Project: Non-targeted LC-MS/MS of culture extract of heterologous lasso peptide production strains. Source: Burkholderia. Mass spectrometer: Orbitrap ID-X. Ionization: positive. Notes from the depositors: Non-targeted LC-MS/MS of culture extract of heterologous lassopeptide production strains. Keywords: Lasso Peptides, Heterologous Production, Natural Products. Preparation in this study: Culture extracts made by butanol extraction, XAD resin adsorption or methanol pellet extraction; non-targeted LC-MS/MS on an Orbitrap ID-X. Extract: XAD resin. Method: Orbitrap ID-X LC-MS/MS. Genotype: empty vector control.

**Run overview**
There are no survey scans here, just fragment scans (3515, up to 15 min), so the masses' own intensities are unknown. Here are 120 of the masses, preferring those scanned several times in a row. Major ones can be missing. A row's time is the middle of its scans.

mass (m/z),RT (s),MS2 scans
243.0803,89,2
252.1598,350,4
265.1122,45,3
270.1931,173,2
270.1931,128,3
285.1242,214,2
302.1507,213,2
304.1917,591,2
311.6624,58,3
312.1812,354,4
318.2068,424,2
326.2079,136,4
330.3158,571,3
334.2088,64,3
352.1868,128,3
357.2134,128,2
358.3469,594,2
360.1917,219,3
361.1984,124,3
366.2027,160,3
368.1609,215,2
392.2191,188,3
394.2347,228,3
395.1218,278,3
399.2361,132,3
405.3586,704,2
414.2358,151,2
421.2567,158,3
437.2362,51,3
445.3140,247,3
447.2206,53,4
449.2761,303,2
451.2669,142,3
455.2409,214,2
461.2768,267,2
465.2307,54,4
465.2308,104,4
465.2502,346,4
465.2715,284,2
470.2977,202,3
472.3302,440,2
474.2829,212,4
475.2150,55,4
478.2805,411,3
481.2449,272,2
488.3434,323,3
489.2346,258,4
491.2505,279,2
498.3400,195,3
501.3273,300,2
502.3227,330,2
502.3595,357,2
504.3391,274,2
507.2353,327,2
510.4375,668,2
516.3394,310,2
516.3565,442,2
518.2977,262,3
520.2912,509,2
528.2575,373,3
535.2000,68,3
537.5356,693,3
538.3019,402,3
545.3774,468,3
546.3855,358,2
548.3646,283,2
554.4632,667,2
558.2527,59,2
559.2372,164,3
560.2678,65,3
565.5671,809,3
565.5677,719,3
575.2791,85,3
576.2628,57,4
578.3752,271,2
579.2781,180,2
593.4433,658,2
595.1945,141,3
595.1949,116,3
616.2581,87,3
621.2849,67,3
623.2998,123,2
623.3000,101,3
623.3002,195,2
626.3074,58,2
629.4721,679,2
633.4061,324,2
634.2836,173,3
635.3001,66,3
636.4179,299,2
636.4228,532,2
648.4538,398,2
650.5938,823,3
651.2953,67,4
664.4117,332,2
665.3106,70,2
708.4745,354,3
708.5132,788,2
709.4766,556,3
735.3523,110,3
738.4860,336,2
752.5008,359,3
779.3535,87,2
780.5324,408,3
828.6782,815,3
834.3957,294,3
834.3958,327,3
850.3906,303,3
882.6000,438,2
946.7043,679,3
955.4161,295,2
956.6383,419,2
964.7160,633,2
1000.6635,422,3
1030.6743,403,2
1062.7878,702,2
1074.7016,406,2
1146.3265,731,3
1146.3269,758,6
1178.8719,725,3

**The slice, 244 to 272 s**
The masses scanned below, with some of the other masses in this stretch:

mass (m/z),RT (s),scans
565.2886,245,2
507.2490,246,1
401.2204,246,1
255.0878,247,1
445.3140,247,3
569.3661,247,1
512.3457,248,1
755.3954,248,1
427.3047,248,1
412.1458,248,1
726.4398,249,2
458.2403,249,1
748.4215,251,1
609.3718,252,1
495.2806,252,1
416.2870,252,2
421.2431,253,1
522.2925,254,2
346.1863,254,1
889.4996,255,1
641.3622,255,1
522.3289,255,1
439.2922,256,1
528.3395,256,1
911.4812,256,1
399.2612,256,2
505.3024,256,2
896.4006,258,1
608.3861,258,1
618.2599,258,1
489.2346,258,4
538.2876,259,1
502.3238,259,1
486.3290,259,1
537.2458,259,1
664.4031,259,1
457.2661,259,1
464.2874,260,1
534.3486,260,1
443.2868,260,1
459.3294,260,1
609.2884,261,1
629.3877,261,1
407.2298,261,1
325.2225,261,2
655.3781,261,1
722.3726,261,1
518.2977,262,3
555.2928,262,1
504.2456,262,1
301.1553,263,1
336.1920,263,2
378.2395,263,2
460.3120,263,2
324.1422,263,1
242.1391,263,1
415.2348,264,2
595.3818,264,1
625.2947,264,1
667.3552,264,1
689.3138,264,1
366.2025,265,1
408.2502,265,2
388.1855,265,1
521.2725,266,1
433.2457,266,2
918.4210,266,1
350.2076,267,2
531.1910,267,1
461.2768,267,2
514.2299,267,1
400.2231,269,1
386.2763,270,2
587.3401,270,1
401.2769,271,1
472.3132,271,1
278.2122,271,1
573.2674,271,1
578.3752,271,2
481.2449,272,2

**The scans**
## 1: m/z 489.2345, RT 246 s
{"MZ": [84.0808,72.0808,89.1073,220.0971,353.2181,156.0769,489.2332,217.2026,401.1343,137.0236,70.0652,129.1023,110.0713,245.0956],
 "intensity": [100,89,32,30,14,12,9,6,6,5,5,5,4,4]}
[M+H]+ of C24H32N4O7, probably Cepaciachelin, NCCCCNC(=O)C(CCCCNC(=O)c1cccc(O)c1O)NC(=O)c1cccc(O)c1O. Likely class: Benzene and substituted derivatives.
Fragment ions:
70.0652 = C4H8N+
72.0808 = C4H10N+ (*CCCCN)
84.0808 = C5H10N+
89.1073 = C4H13N2+ (*NCCCCN)
110.0713 = C5H8N3+
129.1023 = C6H13N2O+
137.0236 = C7H5O3+ (*C(=O)c1cccc(O)c1O)
156.0769 = C6H10N3O2+
217.2026 = C10H25N4O+
220.0971 = C12H14NO3+
353.2181 = C17H29N4O4+
401.1343 = C20H21N2O7+ (*C(=O)C(CCCCNC(=O)c1cccc(O)c1O)NC(=O)c1cccc(O)c1O)
489.2332 = C24H33N4O7+ precursor
Structure candidates for C24H32N4O7 [M+H]+, most likely first:
Cepaciachelin, NCCCCNC(=O)C(CCCCNC(=O)c1cccc(O)c1O)NC(=O)c1cccc(O)c1O 0.73
something else 0.27

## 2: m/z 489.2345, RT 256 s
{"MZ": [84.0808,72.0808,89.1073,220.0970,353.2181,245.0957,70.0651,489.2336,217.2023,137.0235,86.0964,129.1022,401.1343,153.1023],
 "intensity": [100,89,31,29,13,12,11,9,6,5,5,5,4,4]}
[M+H]+ of C24H32N4O7, probably Cepaciachelin, NCCCCNC(=O)C(CCCCNC(=O)c1cccc(O)c1O)NC(=O)c1cccc(O)c1O. Likely class: Benzene and substituted derivatives.
Fragment ions:
70.0651 = C4H8N+
72.0808 = C4H10N+ (*CCCCN)
84.0808 = C5H10N+
86.0964 = C5H12N+
89.1073 = C4H13N2+ (*NCCCCN)
129.1022 = C6H13N2O+
137.0235 = C7H5O3+ (*C(=O)c1cccc(O)c1O)
153.1023 = C8H13N2O+
217.2023 = C10H25N4O+
220.0970 = C12H14NO3+
245.0957 = C18H13O+
353.2181 = C17H29N4O4+
401.1343 = C20H21N2O7+ (*C(=O)C(CCCCNC(=O)c1cccc(O)c1O)NC(=O)c1cccc(O)c1O)
489.2336 = C24H33N4O7+ precursor
Structure candidates for C24H32N4O7 [M+H]+, most likely first:
Cepaciachelin, NCCCCNC(=O)C(CCCCNC(=O)c1cccc(O)c1O)NC(=O)c1cccc(O)c1O 0.72
something else 0.28

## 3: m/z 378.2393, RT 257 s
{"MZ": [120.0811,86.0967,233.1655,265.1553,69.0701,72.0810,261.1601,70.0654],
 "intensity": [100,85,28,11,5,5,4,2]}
Tentatively Ile-Phe-Val, CCC(C)C(N)C(=O)NC(Cc1ccccc1)C(=O)NC(C(=O)O)C(C)C or a related isomer (C20H31N3O4, [M+H]+).
Fragment ions:
69.0701 = C5H9+
72.0810 = C4H10N+
86.0967 = C5H12N+
120.0811 = C8H10N+
233.1655 = C14H21N2O+
261.1601 = C15H21N2O2+
265.1553 = C14H21N2O3+

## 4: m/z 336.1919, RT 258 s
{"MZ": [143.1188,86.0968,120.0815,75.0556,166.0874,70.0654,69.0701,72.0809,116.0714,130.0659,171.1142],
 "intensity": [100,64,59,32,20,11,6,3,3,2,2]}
Likely formula C17H25N3O4 ([M+H]+, ion C17H26N3O4+).
Fragment ions:
69.0701 = C5H9+
70.0654 = C4H8N+
75.0556 = C2H7N2O+
86.0968 = C5H12N+
120.0815 = C8H10N+
143.1188 = C7H15N2O+
Structure candidates for C17H25N3O4 [M+H]+, most likely first:
Gly-Ile-Phe, CCC(C)C(NC(=O)CN)C(=O)NC(Cc1ccccc1)C(=O)O 0.22
Gly-Leu-Phe, CC(C)CC(NC(=O)CN)C(=O)NC(Cc1ccccc1)C(=O)O 0.19
something else 0.59

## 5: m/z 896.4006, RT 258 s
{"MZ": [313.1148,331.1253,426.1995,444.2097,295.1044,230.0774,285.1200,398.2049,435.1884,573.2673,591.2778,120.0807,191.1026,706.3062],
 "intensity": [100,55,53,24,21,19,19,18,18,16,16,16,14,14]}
By mass alone: 120.0807 C8H10N+. Commonly read as 120.0807 (phenylalanine immonium), though other structures fit. No formula scored well. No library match.

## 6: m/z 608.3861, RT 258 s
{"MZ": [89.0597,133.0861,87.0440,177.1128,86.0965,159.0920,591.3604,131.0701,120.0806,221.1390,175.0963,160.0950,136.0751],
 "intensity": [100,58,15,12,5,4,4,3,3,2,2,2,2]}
The ion is C26H58NO14+.
Fragment ions:
87.0440 = C4H7O2+
89.0597 = C4H9O2+
177.1128 = C8H17O4+

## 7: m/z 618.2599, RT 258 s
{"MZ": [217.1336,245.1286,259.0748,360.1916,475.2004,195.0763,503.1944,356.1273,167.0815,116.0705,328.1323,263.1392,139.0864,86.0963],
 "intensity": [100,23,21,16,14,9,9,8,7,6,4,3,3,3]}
Likely formula C29H39N5O8S ([M+H]+, ion C29H40N5O8S+).
Fragment ions:
116.0705 = C5H10NO2+
167.0815 = C8H11N2O2+
195.0763 = C9H11N2O3+
217.1336 = C13H17N2O+
245.1286 = C14H17N2O2+
356.1273 = C15H22N3O5S+
475.2004 = C23H31N4O5S+
Structure candidates for C29H39N5O8S [M+H]+, most likely first:
CS(=O)CCC(NC(=O)C1CCC(=O)N1)C(=O)N1CCCC1C(=O)NC(Cc1ccccc1)C(=O)N1CCCC1C(=O)O (in silico) 0.12
something else 0.88

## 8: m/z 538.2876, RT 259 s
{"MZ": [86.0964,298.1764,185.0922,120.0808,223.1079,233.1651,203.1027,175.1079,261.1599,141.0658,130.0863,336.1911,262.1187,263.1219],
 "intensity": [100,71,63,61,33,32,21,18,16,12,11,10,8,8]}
Ion formula probably C25H40N5O8+.
Fragment ions:
86.0964 = C5H12N+
120.0808 = C8H10N+
130.0863 = C6H12NO2+
141.0658 = C6H9N2O2+
175.1079 = C7H15N2O3+
185.0922 = C8H13N2O3+
203.1027 = C8H15N2O4+
223.1079 = C11H15N2O3+
233.1651 = C14H21N2O+
261.1599 = C15H21N2O2+
262.1187 = C13H16N3O3+
298.1764 = C14H24N3O4+
336.1911 = C17H26N3O4+

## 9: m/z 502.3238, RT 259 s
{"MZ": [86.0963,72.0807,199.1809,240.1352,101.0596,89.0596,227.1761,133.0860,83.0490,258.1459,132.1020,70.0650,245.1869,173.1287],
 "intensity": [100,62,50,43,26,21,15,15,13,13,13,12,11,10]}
Ion formula probably C23H44N5O7+.
Fragment ions:
70.0650 = C4H8N+
72.0807 = C4H10N+
83.0490 = C5H7O+
86.0963 = C5H12N+
89.0596 = C4H9O2+
101.0596 = C5H9O2+
132.1020 = C6H14NO2+
173.1287 = C8H17N2O2+
199.1809 = C11H23N2O+
227.1761 = C12H23N2O2+
240.1352 = C11H18N3O3+
245.1869 = C12H25N2O3+
258.1459 = C11H20N3O4+

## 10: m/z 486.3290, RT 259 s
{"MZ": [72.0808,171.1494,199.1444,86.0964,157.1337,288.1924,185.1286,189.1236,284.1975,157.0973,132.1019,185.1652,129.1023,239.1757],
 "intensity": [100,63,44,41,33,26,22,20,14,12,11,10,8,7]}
Likely formula C23H43N5O6 ([M+H]+, ion C23H44N5O6+).
Fragment ions:
72.0808 = C4H10N+
86.0964 = C5H12N+
129.1023 = C6H13N2O+
132.1019 = C6H14NO2+
157.0973 = C7H13N2O2+
157.1337 = C8H17N2O+
171.1494 = C9H19N2O+
185.1286 = C9H17N2O2+
185.1652 = C10H21N2O+
189.1236 = C8H17N2O3+
199.1444 = C10H19N2O2+
239.1757 = C13H23N2O2+
284.1975 = C14H26N3O3+
288.1924 = C13H26N3O4+

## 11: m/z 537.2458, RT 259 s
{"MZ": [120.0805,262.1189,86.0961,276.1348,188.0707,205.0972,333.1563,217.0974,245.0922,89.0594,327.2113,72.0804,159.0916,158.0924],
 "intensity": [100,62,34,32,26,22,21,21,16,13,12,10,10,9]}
Likely formula C27H32N6O6 ([M+H]+, ion C27H33N6O6+).
Fragment ions:
72.0804 = C4H10N+
86.0961 = C5H12N+
120.0805 = C8H10N+
158.0924 = C6H12N3O2+
159.0916 = C10H11N2+
188.0707 = C11H10NO2+
205.0972 = C11H13N2O2+
217.0974 = C12H13N2O2+
245.0922 = C13H13N2O3+
262.1189 = C13H16N3O3+
276.1348 = C14H18N3O3+
333.1563 = C16H21N4O4+

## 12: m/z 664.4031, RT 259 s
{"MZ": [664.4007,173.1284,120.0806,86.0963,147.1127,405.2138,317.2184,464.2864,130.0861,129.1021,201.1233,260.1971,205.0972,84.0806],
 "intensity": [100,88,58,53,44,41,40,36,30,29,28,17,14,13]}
Ion formula probably C32H54N7O8+.
Fragment ions:
84.0806 = C5H10N+
86.0963 = C5H12N+
120.0806 = C8H10N+
129.1021 = C6H13N2O+
130.0861 = C6H12NO2+
147.1127 = C6H15N2O2+
173.1284 = C8H17N2O2+
201.1233 = C9H17N2O3+
205.0972 = C11H13N2O2+
260.1971 = C12H26N3O3+
317.2184 = C14H29N4O4+
405.2138 = C20H29N4O5+
464.2864 = C23H38N5O5+
664.4007 = C32H54N7O8+ precursor

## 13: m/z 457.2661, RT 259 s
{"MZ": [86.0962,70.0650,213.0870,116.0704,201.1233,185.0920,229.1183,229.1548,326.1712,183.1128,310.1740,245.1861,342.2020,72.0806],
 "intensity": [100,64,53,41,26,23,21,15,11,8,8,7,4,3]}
Likely formula C21H36N4O7 ([M+H]+, ion C21H37N4O7+).
Fragment ions:
70.0650 = C4H8N+
86.0962 = C5H12N+
116.0704 = C5H10NO2+
183.1128 = C9H15N2O2+
185.0920 = C8H13N2O3+
201.1233 = C9H17N2O3+
213.0870 = C9H13N2O4+
229.1183 = C10H17N2O4+
229.1548 = C11H21N2O3+
245.1861 = C12H25N2O3+
326.1712 = C15H24N3O5+
342.2020 = C16H28N3O5+

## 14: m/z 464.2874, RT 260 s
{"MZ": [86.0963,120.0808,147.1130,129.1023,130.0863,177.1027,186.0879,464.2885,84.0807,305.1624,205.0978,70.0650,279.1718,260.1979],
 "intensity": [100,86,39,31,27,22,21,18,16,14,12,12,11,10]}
Likely formula C23H37N5O5 ([M+H]+, ion C23H38N5O5+). Likely class: Polypeptides.
Fragment ions:
70.0650 = C4H8N+
84.0807 = C5H10N+
86.0963 = C5H12N+
120.0808 = C8H10N+
129.1023 = C6H13N2O+
130.0863 = C6H12NO2+
147.1130 = C6H15N2O2+
177.1027 = C10H13N2O+
186.0879 = C7H12N3O3+
205.0978 = C11H13N2O2+
260.1979 = C12H26N3O3+
305.1624 = C17H23NO4+•
464.2885 = C23H38N5O5+ precursor
Structure candidates for C23H37N5O5 [M+H]+, most likely first:
CC(C)CC(NC(=O)C(Cc1ccccc1)NC(=O)CN)C(=O)NC(CCCCN)C(=O)O (in silico) 0.19
something else 0.81

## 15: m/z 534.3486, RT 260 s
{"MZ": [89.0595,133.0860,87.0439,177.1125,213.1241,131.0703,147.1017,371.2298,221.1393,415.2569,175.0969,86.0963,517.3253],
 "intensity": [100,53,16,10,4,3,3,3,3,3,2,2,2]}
Likely formula C23H48O12 ([M+NH4]+, ion C23H52NO12+). Likely class: Organooxygen compounds.
Fragment ions:
87.0439 = C4H7O2+
89.0595 = C4H9O2+
177.1125 = C8H17O4+

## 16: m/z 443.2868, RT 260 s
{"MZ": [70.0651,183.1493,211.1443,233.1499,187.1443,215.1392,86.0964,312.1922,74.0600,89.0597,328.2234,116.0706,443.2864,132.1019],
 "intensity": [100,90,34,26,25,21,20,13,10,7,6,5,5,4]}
Likely formula C21H38N4O6 ([M+H]+, ion C21H39N4O6+). Likely class: Polypeptides.
Fragment ions:
70.0651 = C4H8N+
74.0600 = C3H8NO+
86.0964 = C5H12N+
116.0706 = C5H10NO2+
132.1019 = C6H14NO2+
183.1493 = C10H19N2O+
187.1443 = C9H19N2O2+
211.1443 = C11H19N2O2+
215.1392 = C10H19N2O3+
233.1499 = C10H21N2O4+
312.1922 = C15H26N3O4+
328.2234 = C16H30N3O4+
443.2864 = C21H39N4O6+ precursor
Structure candidates for C21H38N4O6 [M+H]+, most likely first:
CCC(C)C(N)C(=O)N1CCCC1C(=O)NC(C(=O)NC(C(=O)O)C(C)O)C(C)CC (in silico) 0.06
CCC(C)C(N)C(=O)N1CCCC1C(=O)NC(CC(C)C)C(=O)NC(C(=O)O)C(C)O (in silico) 0.04
something else 0.90

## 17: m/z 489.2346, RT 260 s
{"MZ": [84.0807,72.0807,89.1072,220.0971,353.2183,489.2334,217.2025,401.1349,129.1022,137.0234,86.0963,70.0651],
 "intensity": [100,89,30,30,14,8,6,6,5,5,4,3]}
[M+H]+ of C24H32N4O7, probably Cepaciachelin, NCCCCNC(=O)C(CCCCNC(=O)c1cccc(O)c1O)NC(=O)c1cccc(O)c1O. Likely class: Benzene and substituted derivatives.
Fragment ions:
72.0807 = C4H10N+ (*CCCCN)
84.0807 = C5H10N+
86.0963 = C5H12N+
89.1072 = C4H13N2+ (*NCCCCN)
129.1022 = C6H13N2O+
137.0234 = C7H5O3+ (*C(=O)c1cccc(O)c1O)
217.2025 = C10H25N4O+
220.0971 = C12H14NO3+
353.2183 = C17H29N4O4+
401.1349 = C20H21N2O7+ (*C(=O)C(CCCCNC(=O)c1cccc(O)c1O)NC(=O)c1cccc(O)c1O)
489.2334 = C24H33N4O7+ precursor
Structure candidates for C24H32N4O7 [M+H]+, most likely first:
Cepaciachelin, NCCCCNC(=O)C(CCCCNC(=O)c1cccc(O)c1O)NC(=O)c1cccc(O)c1O 0.73
something else 0.27

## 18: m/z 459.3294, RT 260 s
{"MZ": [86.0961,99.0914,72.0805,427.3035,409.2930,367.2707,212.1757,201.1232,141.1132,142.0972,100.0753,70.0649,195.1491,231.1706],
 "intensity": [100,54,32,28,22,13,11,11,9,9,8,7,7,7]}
Neutral losses: CH4O to 427.3035. By mass alone: 142.0972 C6H12N3O+, 141.1132 C6H13N4+, 100.0753 C5H10NO+, 99.0914 C5H11N2+, 86.0961 C5H12N+, 72.0805 C4H10N+, 70.0649 C4H8N+. Commonly read as 86.0961 (leucine or isoleucine immonium), though other structures fit. Formula candidates: C21H43N6O5+, score 0.22. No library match.

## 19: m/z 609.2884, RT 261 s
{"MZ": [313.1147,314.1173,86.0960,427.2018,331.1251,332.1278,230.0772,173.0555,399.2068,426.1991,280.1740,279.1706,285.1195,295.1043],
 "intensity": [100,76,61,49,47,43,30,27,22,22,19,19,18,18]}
Likely formula C27H40N6O10 ([M+H]+, ion C27H41N6O10+). Likely class: Polypeptides.
Fragment ions:
86.0960 = C5H12N+
173.0555 = C6H9N2O4+
230.0772 = C8H12N3O5+
279.1706 = C15H23N2O3+
285.1195 = C11H17N4O5+
295.1043 = C12H15N4O5+
313.1147 = C12H17N4O6+
314.1173 = C21H16NO2+
331.1251 = C12H19N4O7+
332.1278 = C21H18NO3+
426.1991 = C18H28N5O7+
427.2018 = C25H25N5O2+•

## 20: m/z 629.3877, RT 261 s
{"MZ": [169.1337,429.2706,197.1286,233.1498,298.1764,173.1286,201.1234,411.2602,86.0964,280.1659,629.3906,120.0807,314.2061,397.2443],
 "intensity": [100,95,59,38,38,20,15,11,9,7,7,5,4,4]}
Likely formula C29H52N6O9 ([M+H]+, ion C29H53N6O9+). Likely class: Polypeptides.
Fragment ions:
86.0964 = C5H12N+
120.0807 = C8H10N+
169.1337 = C9H17N2O+
173.1286 = C8H17N2O2+
197.1286 = C10H17N2O2+
201.1234 = C9H17N2O3+
233.1498 = C10H21N2O4+
280.1659 = C14H22N3O3+
298.1764 = C14H24N3O4+
429.2706 = C20H37N4O6+
629.3906 = C29H53N6O9+ precursor

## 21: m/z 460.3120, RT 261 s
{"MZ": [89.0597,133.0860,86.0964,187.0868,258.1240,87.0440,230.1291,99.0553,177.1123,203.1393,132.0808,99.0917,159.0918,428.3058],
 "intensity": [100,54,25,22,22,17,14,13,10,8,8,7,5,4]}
Ion formula probably C20H46NO10+.
Fragment ions:
87.0440 = C4H7O2+
89.0597 = C4H9O2+
177.1123 = C8H17O4+

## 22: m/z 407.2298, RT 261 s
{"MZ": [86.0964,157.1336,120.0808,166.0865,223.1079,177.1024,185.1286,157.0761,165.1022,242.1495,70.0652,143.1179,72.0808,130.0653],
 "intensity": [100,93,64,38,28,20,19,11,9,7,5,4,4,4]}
Likely formula C20H30N4O5 ([M+H]+, ion C20H31N4O5+).
Fragment ions:
70.0652 = C4H8N+
72.0808 = C4H10N+
86.0964 = C5H12N+
120.0808 = C8H10N+
143.1179 = C7H15N2O+
157.0761 = C10H9N2+
157.1336 = C8H17N2O+
165.1022 = C9H13N2O+
166.0865 = C9H12NO2+
177.1024 = C10H13N2O+
185.1286 = C9H17N2O2+
223.1079 = C11H15N2O3+
242.1495 = C11H20N3O3+
Structure candidates for C20H30N4O5 [M+H]+, most likely first:
CC(C)CC(NC(=O)C(C)N)C(=O)NCC(=O)NC(Cc1ccccc1)C(=O)O (in silico) 0.15
something else 0.85

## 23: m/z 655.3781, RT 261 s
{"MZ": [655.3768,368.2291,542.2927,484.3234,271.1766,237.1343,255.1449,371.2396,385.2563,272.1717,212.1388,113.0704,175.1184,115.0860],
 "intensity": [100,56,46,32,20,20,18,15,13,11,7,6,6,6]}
By mass alone: 113.0704 C5H9N2O+. No formula scored well. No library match.

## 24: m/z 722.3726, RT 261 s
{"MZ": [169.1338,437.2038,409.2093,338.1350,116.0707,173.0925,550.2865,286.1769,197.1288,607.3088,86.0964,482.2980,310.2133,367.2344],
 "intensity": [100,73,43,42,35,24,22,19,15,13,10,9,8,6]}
Likely formula C33H51N7O11 ([M+H]+, ion C33H52N7O11+). Likely class: Polypeptides.
Fragment ions:
86.0964 = C5H12N+
116.0707 = C5H10NO2+
169.1338 = C9H17N2O+
173.0925 = C7H13N2O3+
197.1288 = C10H17N2O2+
310.2133 = C16H28N3O3+
367.2344 = C18H31N4O4+
409.2093 = C19H29N4O6+
437.2038 = C20H29N4O7+
550.2865 = C26H40N5O8+
607.3088 = C28H43N6O9+

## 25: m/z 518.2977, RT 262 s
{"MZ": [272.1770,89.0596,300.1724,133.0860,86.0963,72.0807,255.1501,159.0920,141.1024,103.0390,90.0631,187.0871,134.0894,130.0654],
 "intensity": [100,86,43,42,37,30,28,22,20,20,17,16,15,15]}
Likely formula C26H39N5O6 ([M+H]+, ion C26H40N5O6+). Likely class: Polypeptides. This scan alone may not settle the call.
Fragment ions:
72.0807 = C4H10N+
86.0963 = C5H12N+
103.0390 = C4H7O3+
130.0654 = C9H8N+
141.1024 = C7H13N2O+
159.0920 = C10H11N2+
187.0871 = C11H11N2O+
255.1501 = C16H19N2O+
272.1770 = C18H24O2+•
300.1724 = C19H24O3+•
Structure candidates for C26H39N5O6 [M+H]+, most likely first:
CC(C)C(N)C(=O)NC(C(=O)NCC(=O)N1CCCC1C(=O)NC(Cc1ccccc1)C(=O)O)C(C)C (in silico) 0.14
something else 0.86

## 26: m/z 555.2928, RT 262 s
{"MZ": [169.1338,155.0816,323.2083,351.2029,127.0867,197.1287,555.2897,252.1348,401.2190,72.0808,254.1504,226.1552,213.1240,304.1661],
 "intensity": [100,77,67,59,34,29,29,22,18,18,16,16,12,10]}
Ion formula probably C28H39N6O6+.
Fragment ions:
72.0808 = C4H10N+
127.0867 = C6H11N2O+
155.0816 = C7H11N2O2+
169.1338 = C9H17N2O+
197.1287 = C10H17N2O2+
213.1240 = C10H17N2O3+
226.1552 = C11H20N3O2+
252.1348 = C12H18N3O3+
254.1504 = C12H20N3O3+
304.1661 = C16H22N3O3+
323.2083 = C16H27N4O3+
351.2029 = C17H27N4O4+
401.2190 = C21H29N4O4+
555.2897 = C28H39N6O6+ precursor

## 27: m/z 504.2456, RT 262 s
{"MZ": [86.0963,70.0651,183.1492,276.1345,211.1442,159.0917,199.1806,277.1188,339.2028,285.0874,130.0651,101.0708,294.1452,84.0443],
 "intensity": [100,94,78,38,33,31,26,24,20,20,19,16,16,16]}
Ion formula probably C24H34N5O7+.
Fragment ions:
70.0651 = C4H8N+
84.0443 = C4H6NO+
86.0963 = C5H12N+
101.0708 = C4H9N2O+
130.0651 = C9H8N+
159.0917 = C10H11N2+
183.1492 = C10H19N2O+
199.1806 = C11H23N2O+
211.1442 = C11H19N2O2+
276.1345 = C14H18N3O3+
277.1188 = C14H17N2O4+
285.0874 = C15H13N2O4+
294.1452 = C14H20N3O4+
339.2028 = C16H27N4O4+

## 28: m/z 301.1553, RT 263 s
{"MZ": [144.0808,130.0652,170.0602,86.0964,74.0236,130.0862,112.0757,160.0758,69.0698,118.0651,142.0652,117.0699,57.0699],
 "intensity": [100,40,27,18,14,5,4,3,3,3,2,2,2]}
The ion is C17H21N2O3+.
Fragment ions:
74.0236 = C2H4NO2+
86.0964 = C5H12N+
130.0652 = C9H8N+
130.0862 = C6H12NO2+
144.0808 = C10H10N+
170.0602 = C11H8NO+

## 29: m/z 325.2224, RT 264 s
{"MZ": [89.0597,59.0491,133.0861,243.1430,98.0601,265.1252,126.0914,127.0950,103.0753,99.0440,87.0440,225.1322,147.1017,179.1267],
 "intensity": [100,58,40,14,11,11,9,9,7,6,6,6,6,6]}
Likely formula C15H32O7 ([M+H]+, ion C15H33O7+). Likely class: Organooxygen compounds.
Fragment ions:
59.0491 = C3H7O+
87.0440 = C4H7O2+
89.0597 = C4H9O2+
99.0440 = C5H7O2+
103.0753 = C5H11O2+
147.1017 = C7H15O3+

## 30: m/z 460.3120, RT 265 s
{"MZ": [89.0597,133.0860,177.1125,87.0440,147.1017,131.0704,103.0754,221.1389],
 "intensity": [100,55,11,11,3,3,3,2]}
Likely formula C20H42O10 ([M+NH4]+, ion C20H46NO10+). Likely class: Organooxygen compounds.
Fragment ions:
87.0440 = C4H7O2+
89.0597 = C4H9O2+
177.1125 = C8H17O4+

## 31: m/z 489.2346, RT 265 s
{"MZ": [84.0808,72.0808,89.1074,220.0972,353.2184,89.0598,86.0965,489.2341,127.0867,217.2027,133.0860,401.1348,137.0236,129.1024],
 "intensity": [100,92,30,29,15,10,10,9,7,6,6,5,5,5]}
[M+H]+ of C24H32N4O7, probably Cepaciachelin, NCCCCNC(=O)C(CCCCNC(=O)c1cccc(O)c1O)NC(=O)c1cccc(O)c1O. Likely class: Benzene and substituted derivatives.
Fragment ions:
72.0808 = C4H10N+ (*CCCCN)
84.0808 = C5H10N+
86.0965 = C5H12N+
89.1074 = C4H13N2+ (*NCCCCN)
127.0867 = C6H11N2O+
129.1024 = C6H13N2O+
137.0236 = C7H5O3+ (*C(=O)c1cccc(O)c1O)
217.2027 = C10H25N4O+
220.0972 = C12H14NO3+
353.2184 = C17H29N4O4+
401.1348 = C20H21N2O7+ (*C(=O)C(CCCCNC(=O)c1cccc(O)c1O)NC(=O)c1cccc(O)c1O)
489.2341 = C24H33N4O7+ precursor
Structure candidates for C24H32N4O7 [M+H]+, most likely first:
Cepaciachelin, NCCCCNC(=O)C(CCCCNC(=O)c1cccc(O)c1O)NC(=O)c1cccc(O)c1O 0.72
something else 0.28

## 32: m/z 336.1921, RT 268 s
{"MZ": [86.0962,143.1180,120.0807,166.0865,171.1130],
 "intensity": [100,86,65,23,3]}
Likely formula C17H25N3O4 ([M+H]+, ion C17H26N3O4+).
Fragment ions:
86.0962 = C5H12N+
120.0807 = C8H10N+
143.1180 = C7H15N2O+
166.0865 = C9H12NO2+
Structure candidates for C17H25N3O4 [M+H]+, most likely first:
Gly-Ile-Phe, CCC(C)C(NC(=O)CN)C(=O)NC(Cc1ccccc1)C(=O)O 0.22
Gly-Leu-Phe, CC(C)CC(NC(=O)CN)C(=O)NC(Cc1ccccc1)C(=O)O 0.19
something else 0.59

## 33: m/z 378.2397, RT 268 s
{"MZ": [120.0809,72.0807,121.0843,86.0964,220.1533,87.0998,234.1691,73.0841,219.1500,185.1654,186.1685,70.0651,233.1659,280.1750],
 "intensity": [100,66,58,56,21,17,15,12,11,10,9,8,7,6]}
Likely formula C20H31N3O4 ([M+H]+, ion C20H32N3O4+). Likely class: Polypeptides.
Fragment ions:
70.0651 = C4H8N+
72.0807 = C4H10N+
86.0964 = C5H12N+
120.0809 = C8H10N+
185.1654 = C10H21N2O+
219.1500 = C13H19N2O+
233.1659 = C14H21N2O+
Structure candidates for C20H31N3O4 [M+H]+, most likely first:
Val-Leu-Phe, CC(C)CC(NC(=O)C(N)C(C)C)C(=O)NC(Cc1ccccc1)C(=O)O 0.19
Val-Ile-Phe, CCC(C)C(NC(=O)C(N)C(C)C)C(=O)NC(Cc1ccccc1)C(=O)O 0.08
something else 0.73

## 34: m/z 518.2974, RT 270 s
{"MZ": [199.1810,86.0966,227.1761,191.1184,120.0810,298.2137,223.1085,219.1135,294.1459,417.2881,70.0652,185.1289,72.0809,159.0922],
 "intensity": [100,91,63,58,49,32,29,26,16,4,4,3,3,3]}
Ion formula probably C26H40N5O6+. This scan alone may not settle the call.
Fragment ions:
86.0966 = C5H12N+
120.0810 = C8H10N+
191.1184 = C11H15N2O+
199.1810 = C11H23N2O+
219.1135 = C12H15N2O2+
223.1085 = C11H15N2O3+
227.1761 = C12H23N2O2+
294.1459 = C14H20N3O4+
Structure candidates for C26H39N5O6 [M+H]+, most likely first:
CC(C)C(N)C(=O)NC(C(=O)NCC(=O)N1CCCC1C(=O)NC(Cc1ccccc1)C(=O)O)C(C)C (in silico) 0.10
something else 0.90

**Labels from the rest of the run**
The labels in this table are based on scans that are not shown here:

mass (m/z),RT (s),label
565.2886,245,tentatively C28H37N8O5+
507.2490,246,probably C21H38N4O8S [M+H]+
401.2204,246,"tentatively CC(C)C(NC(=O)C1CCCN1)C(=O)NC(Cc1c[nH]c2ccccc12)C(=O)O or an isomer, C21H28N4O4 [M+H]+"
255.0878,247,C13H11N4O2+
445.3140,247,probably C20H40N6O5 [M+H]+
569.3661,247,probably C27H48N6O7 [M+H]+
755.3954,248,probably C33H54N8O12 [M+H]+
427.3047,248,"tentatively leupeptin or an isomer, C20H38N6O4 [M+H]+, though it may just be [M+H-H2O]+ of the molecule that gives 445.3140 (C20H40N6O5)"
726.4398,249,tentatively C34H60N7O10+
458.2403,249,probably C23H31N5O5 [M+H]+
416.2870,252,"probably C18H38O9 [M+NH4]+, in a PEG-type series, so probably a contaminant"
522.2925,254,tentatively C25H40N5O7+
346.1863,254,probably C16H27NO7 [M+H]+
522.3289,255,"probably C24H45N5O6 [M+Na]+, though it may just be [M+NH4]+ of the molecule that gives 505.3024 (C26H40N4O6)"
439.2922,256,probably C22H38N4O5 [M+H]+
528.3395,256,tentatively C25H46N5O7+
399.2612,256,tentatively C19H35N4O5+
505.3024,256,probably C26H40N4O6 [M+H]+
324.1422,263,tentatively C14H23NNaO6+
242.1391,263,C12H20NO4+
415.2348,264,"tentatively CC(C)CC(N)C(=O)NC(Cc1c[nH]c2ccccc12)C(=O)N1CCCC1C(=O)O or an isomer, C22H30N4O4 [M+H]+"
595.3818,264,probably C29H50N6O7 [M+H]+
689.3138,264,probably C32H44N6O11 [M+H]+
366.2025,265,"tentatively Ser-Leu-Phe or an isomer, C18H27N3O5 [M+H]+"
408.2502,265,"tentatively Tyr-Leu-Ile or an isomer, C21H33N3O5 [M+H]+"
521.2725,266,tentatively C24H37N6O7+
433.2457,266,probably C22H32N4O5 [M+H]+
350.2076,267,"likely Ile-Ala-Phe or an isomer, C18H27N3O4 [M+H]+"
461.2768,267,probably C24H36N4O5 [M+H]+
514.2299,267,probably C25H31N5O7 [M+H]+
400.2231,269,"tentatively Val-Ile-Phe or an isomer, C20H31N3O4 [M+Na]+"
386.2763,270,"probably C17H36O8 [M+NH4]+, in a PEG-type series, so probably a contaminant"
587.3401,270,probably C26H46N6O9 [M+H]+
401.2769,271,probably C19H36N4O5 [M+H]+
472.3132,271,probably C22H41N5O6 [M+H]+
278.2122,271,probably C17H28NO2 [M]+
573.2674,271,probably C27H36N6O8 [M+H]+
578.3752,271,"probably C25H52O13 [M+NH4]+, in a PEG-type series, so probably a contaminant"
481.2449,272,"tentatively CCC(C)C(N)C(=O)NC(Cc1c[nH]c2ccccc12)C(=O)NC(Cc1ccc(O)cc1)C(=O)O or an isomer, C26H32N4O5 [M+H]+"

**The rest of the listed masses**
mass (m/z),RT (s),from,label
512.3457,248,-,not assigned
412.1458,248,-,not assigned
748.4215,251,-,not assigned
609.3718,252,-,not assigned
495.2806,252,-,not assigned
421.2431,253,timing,"probably [M+Na]+ of the molecule that gives 416.2870 (C18H38O9), in a PEG-type series, so probably a contaminant"
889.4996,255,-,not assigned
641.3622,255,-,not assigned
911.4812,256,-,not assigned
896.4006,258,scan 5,not assigned
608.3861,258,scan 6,C26H58NO14+
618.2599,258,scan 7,probably C29H39N5O8S [M+H]+
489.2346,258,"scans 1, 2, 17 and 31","likely Cepaciachelin, C24H32N4O7 [M+H]+"
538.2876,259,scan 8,tentatively C25H40N5O8+
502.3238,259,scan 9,tentatively C23H44N5O7+
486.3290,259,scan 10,probably C23H43N5O6 [M+H]+
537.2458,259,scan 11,probably C27H32N6O6 [M+H]+
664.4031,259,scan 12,tentatively C32H54N7O8+
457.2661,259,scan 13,probably C21H36N4O7 [M+H]+
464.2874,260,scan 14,probably C23H37N5O5 [M+H]+
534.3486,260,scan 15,"probably C23H48O12 [M+NH4]+, in a PEG-type series, so probably a contaminant"
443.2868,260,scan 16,probably C21H38N4O6 [M+H]+
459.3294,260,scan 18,not assigned
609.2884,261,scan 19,probably C27H40N6O10 [M+H]+
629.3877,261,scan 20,probably C29H52N6O9 [M+H]+
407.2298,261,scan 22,probably C20H30N4O5 [M+H]+
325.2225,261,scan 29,probably C15H32O7 [M+H]+
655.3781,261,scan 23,not assigned
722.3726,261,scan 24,probably C33H51N7O11 [M+H]+
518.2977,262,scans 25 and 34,probably C26H39N5O6 [M+H]+
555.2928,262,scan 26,tentatively C28H39N6O6+
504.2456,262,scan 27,tentatively C24H34N5O7+
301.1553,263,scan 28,C17H21N2O3+
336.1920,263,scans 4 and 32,probably C17H25N3O4 [M+H]+
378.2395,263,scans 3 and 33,"tentatively Ile-Phe-Val or an isomer, C20H31N3O4 [M+H]+"
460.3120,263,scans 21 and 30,"probably C20H42O10 [M+NH4]+, in a PEG-type series, so probably a contaminant"
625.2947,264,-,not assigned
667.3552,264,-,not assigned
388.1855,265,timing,probably [M+Na]+ of the molecule that gives 366.2025 (tentatively Ser-Leu-Phe or an isomer)
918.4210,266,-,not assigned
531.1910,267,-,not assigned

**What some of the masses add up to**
- At 252 s, 2 masses probably come from one molecule, C18H38O9, in a PEG-type series, so probably a contaminant: 416.2870 [M+NH4]+ and 421.2431 [M+Na]+.
- At 265 s, 2 masses probably come from one molecule, tentatively Ser-Leu-Phe or an isomer (C18H27N3O5): 366.2025 [M+H]+ and 388.1855 [M+Na]+.